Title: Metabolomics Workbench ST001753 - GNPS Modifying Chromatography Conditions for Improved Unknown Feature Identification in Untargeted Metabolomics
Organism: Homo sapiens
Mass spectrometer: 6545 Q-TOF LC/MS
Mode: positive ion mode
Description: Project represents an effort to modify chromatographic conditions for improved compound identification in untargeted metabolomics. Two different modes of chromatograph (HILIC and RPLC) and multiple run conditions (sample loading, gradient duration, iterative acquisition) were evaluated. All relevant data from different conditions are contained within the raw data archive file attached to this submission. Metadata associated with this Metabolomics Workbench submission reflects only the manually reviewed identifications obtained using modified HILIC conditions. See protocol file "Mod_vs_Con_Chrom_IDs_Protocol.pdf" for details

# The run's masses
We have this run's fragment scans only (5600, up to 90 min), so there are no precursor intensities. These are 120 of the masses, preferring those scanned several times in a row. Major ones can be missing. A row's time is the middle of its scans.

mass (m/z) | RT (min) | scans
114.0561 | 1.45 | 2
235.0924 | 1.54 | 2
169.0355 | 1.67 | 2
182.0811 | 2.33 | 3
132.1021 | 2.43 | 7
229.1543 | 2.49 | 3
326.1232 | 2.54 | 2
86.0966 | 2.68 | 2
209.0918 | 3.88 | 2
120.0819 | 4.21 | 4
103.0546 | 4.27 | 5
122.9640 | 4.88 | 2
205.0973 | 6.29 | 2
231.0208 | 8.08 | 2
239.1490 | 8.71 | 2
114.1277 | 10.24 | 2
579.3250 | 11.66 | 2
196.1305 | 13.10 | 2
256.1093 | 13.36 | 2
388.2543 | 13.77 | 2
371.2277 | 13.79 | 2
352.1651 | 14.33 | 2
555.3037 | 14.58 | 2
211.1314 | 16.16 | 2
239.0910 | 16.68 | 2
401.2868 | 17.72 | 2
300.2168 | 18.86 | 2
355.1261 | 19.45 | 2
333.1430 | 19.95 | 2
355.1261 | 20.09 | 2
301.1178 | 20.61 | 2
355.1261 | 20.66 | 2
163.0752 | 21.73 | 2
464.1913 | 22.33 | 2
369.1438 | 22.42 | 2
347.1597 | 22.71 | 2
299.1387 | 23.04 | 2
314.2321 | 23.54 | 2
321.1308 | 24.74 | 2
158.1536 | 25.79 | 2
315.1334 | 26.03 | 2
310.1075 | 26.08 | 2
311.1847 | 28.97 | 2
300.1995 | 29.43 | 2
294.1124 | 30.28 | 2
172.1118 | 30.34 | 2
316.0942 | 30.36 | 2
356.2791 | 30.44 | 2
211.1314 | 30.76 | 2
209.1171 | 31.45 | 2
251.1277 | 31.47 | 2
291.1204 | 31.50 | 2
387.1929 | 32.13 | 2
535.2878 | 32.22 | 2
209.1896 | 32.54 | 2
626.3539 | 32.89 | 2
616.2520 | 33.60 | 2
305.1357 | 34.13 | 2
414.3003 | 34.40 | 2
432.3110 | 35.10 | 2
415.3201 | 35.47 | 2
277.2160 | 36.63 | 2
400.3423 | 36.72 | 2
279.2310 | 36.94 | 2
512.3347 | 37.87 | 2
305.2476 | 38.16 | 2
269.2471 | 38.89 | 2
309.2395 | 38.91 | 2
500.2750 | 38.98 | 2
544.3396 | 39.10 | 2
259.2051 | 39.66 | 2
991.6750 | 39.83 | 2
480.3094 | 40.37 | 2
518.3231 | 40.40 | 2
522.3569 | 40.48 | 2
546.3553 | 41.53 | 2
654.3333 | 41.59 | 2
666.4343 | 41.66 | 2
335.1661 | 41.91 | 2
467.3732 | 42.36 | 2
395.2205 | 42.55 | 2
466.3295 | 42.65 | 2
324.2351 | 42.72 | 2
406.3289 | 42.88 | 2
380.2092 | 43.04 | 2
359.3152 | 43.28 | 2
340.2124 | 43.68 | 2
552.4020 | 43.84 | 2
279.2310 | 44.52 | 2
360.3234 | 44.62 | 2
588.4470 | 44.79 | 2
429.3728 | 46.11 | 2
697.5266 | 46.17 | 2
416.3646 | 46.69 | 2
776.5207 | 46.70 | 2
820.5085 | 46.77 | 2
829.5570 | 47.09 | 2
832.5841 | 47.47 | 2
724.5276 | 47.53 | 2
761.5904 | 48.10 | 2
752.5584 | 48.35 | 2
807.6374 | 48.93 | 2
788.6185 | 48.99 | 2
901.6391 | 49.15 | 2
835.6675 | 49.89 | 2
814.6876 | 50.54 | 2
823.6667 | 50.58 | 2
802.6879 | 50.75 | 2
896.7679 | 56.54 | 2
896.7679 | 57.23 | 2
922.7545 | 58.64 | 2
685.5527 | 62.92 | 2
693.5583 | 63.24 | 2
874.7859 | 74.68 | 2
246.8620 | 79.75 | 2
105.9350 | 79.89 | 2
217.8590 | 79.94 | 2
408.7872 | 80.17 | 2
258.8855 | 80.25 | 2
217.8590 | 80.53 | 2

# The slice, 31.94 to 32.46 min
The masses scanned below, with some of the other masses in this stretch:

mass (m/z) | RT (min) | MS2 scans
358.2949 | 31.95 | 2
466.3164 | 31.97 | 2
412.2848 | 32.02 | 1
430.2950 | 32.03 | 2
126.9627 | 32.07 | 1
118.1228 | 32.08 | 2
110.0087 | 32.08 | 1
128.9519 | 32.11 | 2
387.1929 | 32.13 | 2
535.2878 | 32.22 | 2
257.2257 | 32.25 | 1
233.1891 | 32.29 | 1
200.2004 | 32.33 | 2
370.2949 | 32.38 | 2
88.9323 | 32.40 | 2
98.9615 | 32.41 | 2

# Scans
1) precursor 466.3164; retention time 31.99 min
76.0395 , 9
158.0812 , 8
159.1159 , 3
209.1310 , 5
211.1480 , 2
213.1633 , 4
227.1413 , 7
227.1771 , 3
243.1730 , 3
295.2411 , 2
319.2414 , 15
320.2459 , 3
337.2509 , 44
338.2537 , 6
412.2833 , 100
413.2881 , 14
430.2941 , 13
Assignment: glycocholic acid, C26H43NO6, [M+H]+, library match (level 2). SMILES CC(CCC(=O)NCC(=O)O)C1CCC2C3C(O)CC4CC(O)CCC4(C)C3CC(O)C12C. Compound class: Lipids and lipid-like molecules > Steroids and steroid derivatives.
Peak assignments: 76.0395 C2H6NO2+ | 158.0812 C7H12NO3+ (piece *C(C)CCC(=O)NCC(=O)O) | 159.1159 C12H15+ | 209.1310 C16H17+ | 213.1633 C16H21+ | 227.1413 C16H19O+ | 319.2414 C24H31+ | 337.2509 C24H33O+ | 412.2833 C26H38NO3+ loss of 3 H2O | 430.2941 C26H40NO4+ loss of 2 H2O

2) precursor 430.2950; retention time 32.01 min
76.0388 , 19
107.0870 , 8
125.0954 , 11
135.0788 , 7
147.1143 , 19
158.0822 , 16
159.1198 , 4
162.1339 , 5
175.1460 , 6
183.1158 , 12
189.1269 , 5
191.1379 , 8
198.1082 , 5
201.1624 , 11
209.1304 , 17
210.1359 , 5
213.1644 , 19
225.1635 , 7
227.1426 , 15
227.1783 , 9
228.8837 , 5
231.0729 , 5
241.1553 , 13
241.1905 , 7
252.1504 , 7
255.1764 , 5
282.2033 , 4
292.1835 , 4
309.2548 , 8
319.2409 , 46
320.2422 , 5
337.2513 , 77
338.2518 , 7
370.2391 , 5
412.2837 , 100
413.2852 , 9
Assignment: Comes out with scan 1, and the two masses fit one molecule, C26H43NO6, as [M+H]+ there and [M+H-2H2O]+ here. So this ion is probably C26H40NO4+.
Peak assignments: 76.0388 C2H6NO2+ | 125.0954 C8H13O+ | 158.0822 C7H12NO3+ | 183.1158 C14H15+ | 189.1269 C13H17O+ | 201.1624 C15H21+ | 213.1644 C16H21+ | 225.1635 C17H21+ | 227.1426 C16H19O+ | 227.1783 C17H23+ | 309.2548 C23H33+ | 319.2409 C24H31+ | 337.2513 C24H33O+ loss of C2H7NO3 | 370.2391 C23H32NO3+ loss of C3H8O | 412.2837 C26H38NO3+ loss of H2O

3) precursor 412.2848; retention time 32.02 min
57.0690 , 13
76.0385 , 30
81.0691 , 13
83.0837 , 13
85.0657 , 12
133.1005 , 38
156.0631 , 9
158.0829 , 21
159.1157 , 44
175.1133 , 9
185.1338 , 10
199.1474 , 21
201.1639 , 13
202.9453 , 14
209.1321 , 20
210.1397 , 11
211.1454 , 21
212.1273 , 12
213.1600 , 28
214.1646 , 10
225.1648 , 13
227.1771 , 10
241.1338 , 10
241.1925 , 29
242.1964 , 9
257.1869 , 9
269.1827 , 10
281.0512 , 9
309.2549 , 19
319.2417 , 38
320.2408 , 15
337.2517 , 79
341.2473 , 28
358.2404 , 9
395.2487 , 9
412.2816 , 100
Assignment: Likely formula C26H41NO5 ([M+H-2H2O]+, ion C26H38NO3+). (p = 0.82).
Peak assignments: 57.0690 C4H9+ | 76.0385 C2H6NO2+ | 81.0691 C6H9+ | 85.0657 C5H9O+ | 133.1005 C10H13+ | 159.1157 C12H15+ | 199.1474 C15H19+ | 201.1639 C15H21+ | 209.1321 C16H17+ | 212.1273 C11H18NO3+ | 225.1648 C17H21+ | 309.2549 C23H33+ | 319.2417 C24H31+ loss of C2H7NO3 | 337.2517 C24H33O+ loss of C2H5NO2 | 341.2473 C23H33O2+ loss of C3H5NO | 412.2816 C26H38NO3+ precursor

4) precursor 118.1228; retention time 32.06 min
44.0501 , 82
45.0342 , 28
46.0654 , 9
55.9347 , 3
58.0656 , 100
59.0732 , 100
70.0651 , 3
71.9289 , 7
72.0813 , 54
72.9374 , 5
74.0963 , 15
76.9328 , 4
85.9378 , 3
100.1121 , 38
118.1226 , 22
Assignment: [M+H]+ of C6H15NO, probably N,N-Diethylethanolamine, CCN(CC)CCO. (p = 0.80). Likely class: Organonitrogen compounds.
Possible structures for C6H15NO [M+H]+ (probability): N,N-Diethylethanolamine, CCN(CC)CCO: 0.80 | something else: 0.20
Peak assignments: 44.0501 C2H6N+ loss of C4H10O | 45.0342 C2H5O+ loss of C4H11N | 46.0654 C2H8N+ loss of C4H8O | 58.0656 C3H8N+ loss of C3H8O | 72.0813 C4H10N+ loss of C2H6O | 74.0963 C4H12N+ loss of C2H4O | 100.1121 C6H14N+ loss of H2O | 118.1226 C6H16NO+ precursor

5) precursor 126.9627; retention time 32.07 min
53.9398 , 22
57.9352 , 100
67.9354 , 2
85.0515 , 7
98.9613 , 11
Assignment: Likely inorganic or metal-containing ion. (p = 0.80)

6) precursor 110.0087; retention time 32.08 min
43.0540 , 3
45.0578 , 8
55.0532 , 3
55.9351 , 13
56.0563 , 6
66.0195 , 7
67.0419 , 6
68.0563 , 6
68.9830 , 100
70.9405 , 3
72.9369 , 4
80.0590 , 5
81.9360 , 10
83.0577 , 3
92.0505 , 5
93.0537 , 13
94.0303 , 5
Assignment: Likely inorganic or metal-containing ion. (p = 0.80)

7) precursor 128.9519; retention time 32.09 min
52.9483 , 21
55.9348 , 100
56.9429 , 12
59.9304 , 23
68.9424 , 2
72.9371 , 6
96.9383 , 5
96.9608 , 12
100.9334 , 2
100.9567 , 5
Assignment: Likely inorganic or metal-containing ion. (p = 0.80)

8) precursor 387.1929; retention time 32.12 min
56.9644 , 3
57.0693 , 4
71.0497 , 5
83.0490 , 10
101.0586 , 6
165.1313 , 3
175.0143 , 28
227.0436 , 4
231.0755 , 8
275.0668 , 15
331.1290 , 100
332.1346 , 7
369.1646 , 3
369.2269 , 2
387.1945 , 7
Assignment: Best ion formula, uncertain: C21H27N2O5+. (p = 0.75).
Peak assignments: 57.0693 C4H9+ | 71.0497 C4H7O+ | 83.0490 C5H7O+ | 101.0586 C5H9O2+ | 227.0436 C12H7N2O3+ | 231.0755 C12H11N2O3+ | 275.0668 C13H11N2O5+ | 331.1290 C17H19N2O5+ loss of C4H8 | 387.1945 C21H27N2O5+ precursor

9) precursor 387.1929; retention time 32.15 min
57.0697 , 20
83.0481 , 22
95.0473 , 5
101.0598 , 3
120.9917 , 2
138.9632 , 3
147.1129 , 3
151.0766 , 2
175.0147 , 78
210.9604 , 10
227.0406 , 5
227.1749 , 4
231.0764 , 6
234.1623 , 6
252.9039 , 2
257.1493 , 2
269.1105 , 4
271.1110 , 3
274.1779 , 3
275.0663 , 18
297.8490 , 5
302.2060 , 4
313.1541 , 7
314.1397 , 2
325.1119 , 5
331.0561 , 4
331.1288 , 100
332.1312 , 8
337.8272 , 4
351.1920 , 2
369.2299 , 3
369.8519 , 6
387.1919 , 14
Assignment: Best ion formula, uncertain: C21H27N2O5+. (p = 0.75).
Peak assignments: 57.0697 C4H9+ | 83.0481 C5H7O+ | 231.0764 C12H11N2O3+ | 275.0663 C13H11N2O5+ | 313.1541 C18H21N2O3+ loss of C3H6O2 | 331.1288 C17H19N2O5+ loss of C4H8 | 387.1919 C21H27N2O5+ precursor

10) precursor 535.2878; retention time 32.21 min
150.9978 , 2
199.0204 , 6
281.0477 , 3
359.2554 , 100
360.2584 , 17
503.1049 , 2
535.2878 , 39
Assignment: Likely formula C27H44O9 ([M+Na]+, ion C27H44NaO9+). (p = 0.96). Likely class: Steroids and steroid derivatives.
Possible structures for C27H44O9 [M+Na]+ (probability): Pregnanetriol 3a-O-b-glucuronide, CC(O)C1(O)CCC2C3CCC4CC(OC5OC(C(=O)O)C(O)C(O)C5O)CCC4(C)C3CCC21C: 0.09 | CC(O)C1CCC2C3CC(O)C4CC(OC5OC(C(=O)O)C(O)C(O)C5O)CCC4(C)C3CCC12C: 0.04 | something else: 0.87
Peak assignments: 199.0204 C6H8NaO6+ | 359.2554 C21H36NaO3+ | 535.2878 C27H44NaO9+ precursor

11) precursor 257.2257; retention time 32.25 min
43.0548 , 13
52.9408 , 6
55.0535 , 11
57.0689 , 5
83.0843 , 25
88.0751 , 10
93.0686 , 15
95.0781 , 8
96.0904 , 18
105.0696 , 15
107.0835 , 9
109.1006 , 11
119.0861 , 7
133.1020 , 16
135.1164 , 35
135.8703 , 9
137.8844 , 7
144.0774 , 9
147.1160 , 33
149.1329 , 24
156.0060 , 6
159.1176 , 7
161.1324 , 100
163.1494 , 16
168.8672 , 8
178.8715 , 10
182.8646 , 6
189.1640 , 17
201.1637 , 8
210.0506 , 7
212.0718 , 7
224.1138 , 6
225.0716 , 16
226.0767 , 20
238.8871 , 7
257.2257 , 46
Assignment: Best ion formula, uncertain: C19H29+. A better scan would help confirm this. (p = 0.81).
Possible structures (probability): Androstane-3,17-diol, CC12CCC3C(CCC4CC(O)CCC43C)C1CCC2O as [M+H-2H2O]+: 0.12 | CC12CCCC1C1CC=C3CC(O)CCC3(C)C1CC2 as [M+H-H2O]+: 0.06 | CC12CCCC=C1CCC1C2CCC2(C)C(O)CCC12 as [M+H-H2O]+: 0.06 | something else: 0.76
Peak assignments: 43.0548 C3H7+ | 55.0535 C4H7+ | 57.0689 C4H9+ | 83.0843 C6H11+ | 93.0686 C7H9+ | 105.0696 C8H9+ | 109.1006 C8H13+ | 119.0861 C9H11+ | 133.1020 C10H13+ | 135.1164 C10H15+ | 147.1160 C11H15+ | 149.1329 C11H17+ | 159.1176 C12H15+ loss of C7H14 | 161.1324 C12H17+ loss of C7H12 | 189.1640 C14H21+ loss of C5H8 | 201.1637 C15H21+ loss of C4H8 | 257.2257 C19H29+ precursor

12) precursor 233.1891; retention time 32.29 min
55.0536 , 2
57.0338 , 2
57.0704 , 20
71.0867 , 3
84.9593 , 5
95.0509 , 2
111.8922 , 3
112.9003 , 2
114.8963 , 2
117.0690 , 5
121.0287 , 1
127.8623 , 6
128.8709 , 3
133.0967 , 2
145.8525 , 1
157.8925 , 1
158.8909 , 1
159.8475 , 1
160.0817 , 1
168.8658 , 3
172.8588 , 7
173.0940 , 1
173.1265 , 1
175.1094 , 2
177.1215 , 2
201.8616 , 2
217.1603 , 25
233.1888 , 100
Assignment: Best ion formula, uncertain: C16H25O+.

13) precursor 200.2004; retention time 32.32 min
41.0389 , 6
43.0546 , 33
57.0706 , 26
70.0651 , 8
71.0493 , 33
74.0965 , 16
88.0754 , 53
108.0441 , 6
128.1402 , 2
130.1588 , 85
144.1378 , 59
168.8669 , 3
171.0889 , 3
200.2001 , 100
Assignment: Likely formula C12H25NO ([M+H]+, ion C12H26NO+). (p = 0.98).
Possible structures for C12H25NO [M+H]+ (probability): N,N-dibutylbutanamide, CCCCN(CCCC)C(=O)CCC: 0.47 | something else: 0.53
Peak assignments: 41.0389 C3H5+ | 43.0546 C3H7+ | 57.0706 C4H9+ | 70.0651 C4H8N+ | 71.0493 C4H7O+ | 74.0965 C4H12N+ | 88.0754 C4H10NO+ | 130.1588 C8H20N+ loss of C4H6O | 144.1378 C8H18NO+ loss of C4H8 | 200.2001 C12H26NO+ precursor

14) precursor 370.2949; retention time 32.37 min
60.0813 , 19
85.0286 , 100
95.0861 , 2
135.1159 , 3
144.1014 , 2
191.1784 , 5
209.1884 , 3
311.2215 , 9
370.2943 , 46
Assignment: Likely formula C21H40NO4 ([M]+, ion C21H40NO4+). (p = 0.89). Likely class: Fatty Acyls.
Peak assignments: 60.0813 C3H10N+ | 85.0286 C4H5O2+ | 191.1784 C14H23+ | 311.2215 C18H31O4+ loss of C3H9N | 370.2943 C21H40NO4+ precursor

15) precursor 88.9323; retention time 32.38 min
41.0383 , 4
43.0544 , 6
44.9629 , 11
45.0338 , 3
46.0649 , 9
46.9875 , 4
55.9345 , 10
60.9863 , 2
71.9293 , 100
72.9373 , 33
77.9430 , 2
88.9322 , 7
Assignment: Likely inorganic or metal-containing ion. (p = 0.80)

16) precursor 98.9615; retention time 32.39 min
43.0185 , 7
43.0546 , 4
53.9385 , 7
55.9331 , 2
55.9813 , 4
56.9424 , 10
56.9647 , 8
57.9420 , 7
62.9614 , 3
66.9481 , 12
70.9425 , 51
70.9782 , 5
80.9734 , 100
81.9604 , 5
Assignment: Likely inorganic or metal-containing ion. (p = 0.80)

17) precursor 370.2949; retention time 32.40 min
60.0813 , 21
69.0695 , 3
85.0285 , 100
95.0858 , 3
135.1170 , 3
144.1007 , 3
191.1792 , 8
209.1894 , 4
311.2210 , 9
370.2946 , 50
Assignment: Likely formula C21H40NO4 ([M]+, ion C21H40NO4+). (p = 0.88).
Peak assignments: 60.0813 C3H10N+ | 85.0285 C4H5O2+ | 191.1792 C14H23+ | 311.2210 C18H31O4+ loss of C3H9N | 370.2946 C21H40NO4+ precursor

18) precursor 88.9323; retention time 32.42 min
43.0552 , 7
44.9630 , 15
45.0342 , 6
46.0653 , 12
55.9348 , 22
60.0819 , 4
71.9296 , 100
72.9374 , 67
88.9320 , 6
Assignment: Likely inorganic or metal-containing ion. (p = 0.80)

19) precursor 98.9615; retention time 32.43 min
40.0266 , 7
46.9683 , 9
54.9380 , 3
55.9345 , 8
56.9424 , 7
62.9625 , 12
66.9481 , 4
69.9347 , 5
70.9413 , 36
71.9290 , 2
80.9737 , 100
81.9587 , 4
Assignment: Likely inorganic or metal-containing ion. (p = 0.80)

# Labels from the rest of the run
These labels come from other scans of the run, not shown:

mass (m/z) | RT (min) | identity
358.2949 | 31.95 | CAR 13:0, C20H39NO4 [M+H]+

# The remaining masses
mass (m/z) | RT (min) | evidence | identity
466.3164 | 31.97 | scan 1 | putatively glycocholic acid, C26H43NO6 [M+H]+
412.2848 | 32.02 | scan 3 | probably C26H41NO5 [M+H-2H2O]+
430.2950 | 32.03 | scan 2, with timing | probably [M+H-2H2O]+ of the molecule that gives 466.3164 (putatively glycocholic acid)
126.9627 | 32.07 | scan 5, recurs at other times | probably an inorganic or metal-containing ion (perhaps background, or a peak's tail)
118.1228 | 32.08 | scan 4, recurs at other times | likely N,N-Diethylethanolamine, C6H15NO [M+H]+, usually a lab contaminant (perhaps background, or a peak's tail)
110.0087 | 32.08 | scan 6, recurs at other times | probably an inorganic or metal-containing ion (perhaps background, or a peak's tail)
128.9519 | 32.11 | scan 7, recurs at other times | probably an inorganic or metal-containing ion (perhaps background, or a peak's tail)
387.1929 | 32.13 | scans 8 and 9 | tentatively C21H27N2O5+
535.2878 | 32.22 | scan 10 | probably C27H44O9 [M+Na]+
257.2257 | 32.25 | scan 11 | tentatively C19H29+
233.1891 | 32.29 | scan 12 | tentatively C16H25O+
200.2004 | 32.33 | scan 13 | probably C12H25NO [M+H]+
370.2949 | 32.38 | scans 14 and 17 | probably C21H40NO4 [M]+
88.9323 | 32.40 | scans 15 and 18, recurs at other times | probably an inorganic or metal-containing ion (perhaps background, or a peak's tail)
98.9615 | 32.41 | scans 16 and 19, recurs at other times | probably an inorganic or metal-containing ion (perhaps background, or a peak's tail)

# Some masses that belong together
- At 31.97 min, 2 masses probably come from one molecule, putatively glycocholic acid (C26H43NO6): 466.3164 [M+H]+ and 430.2950 [M+H-2H2O]+.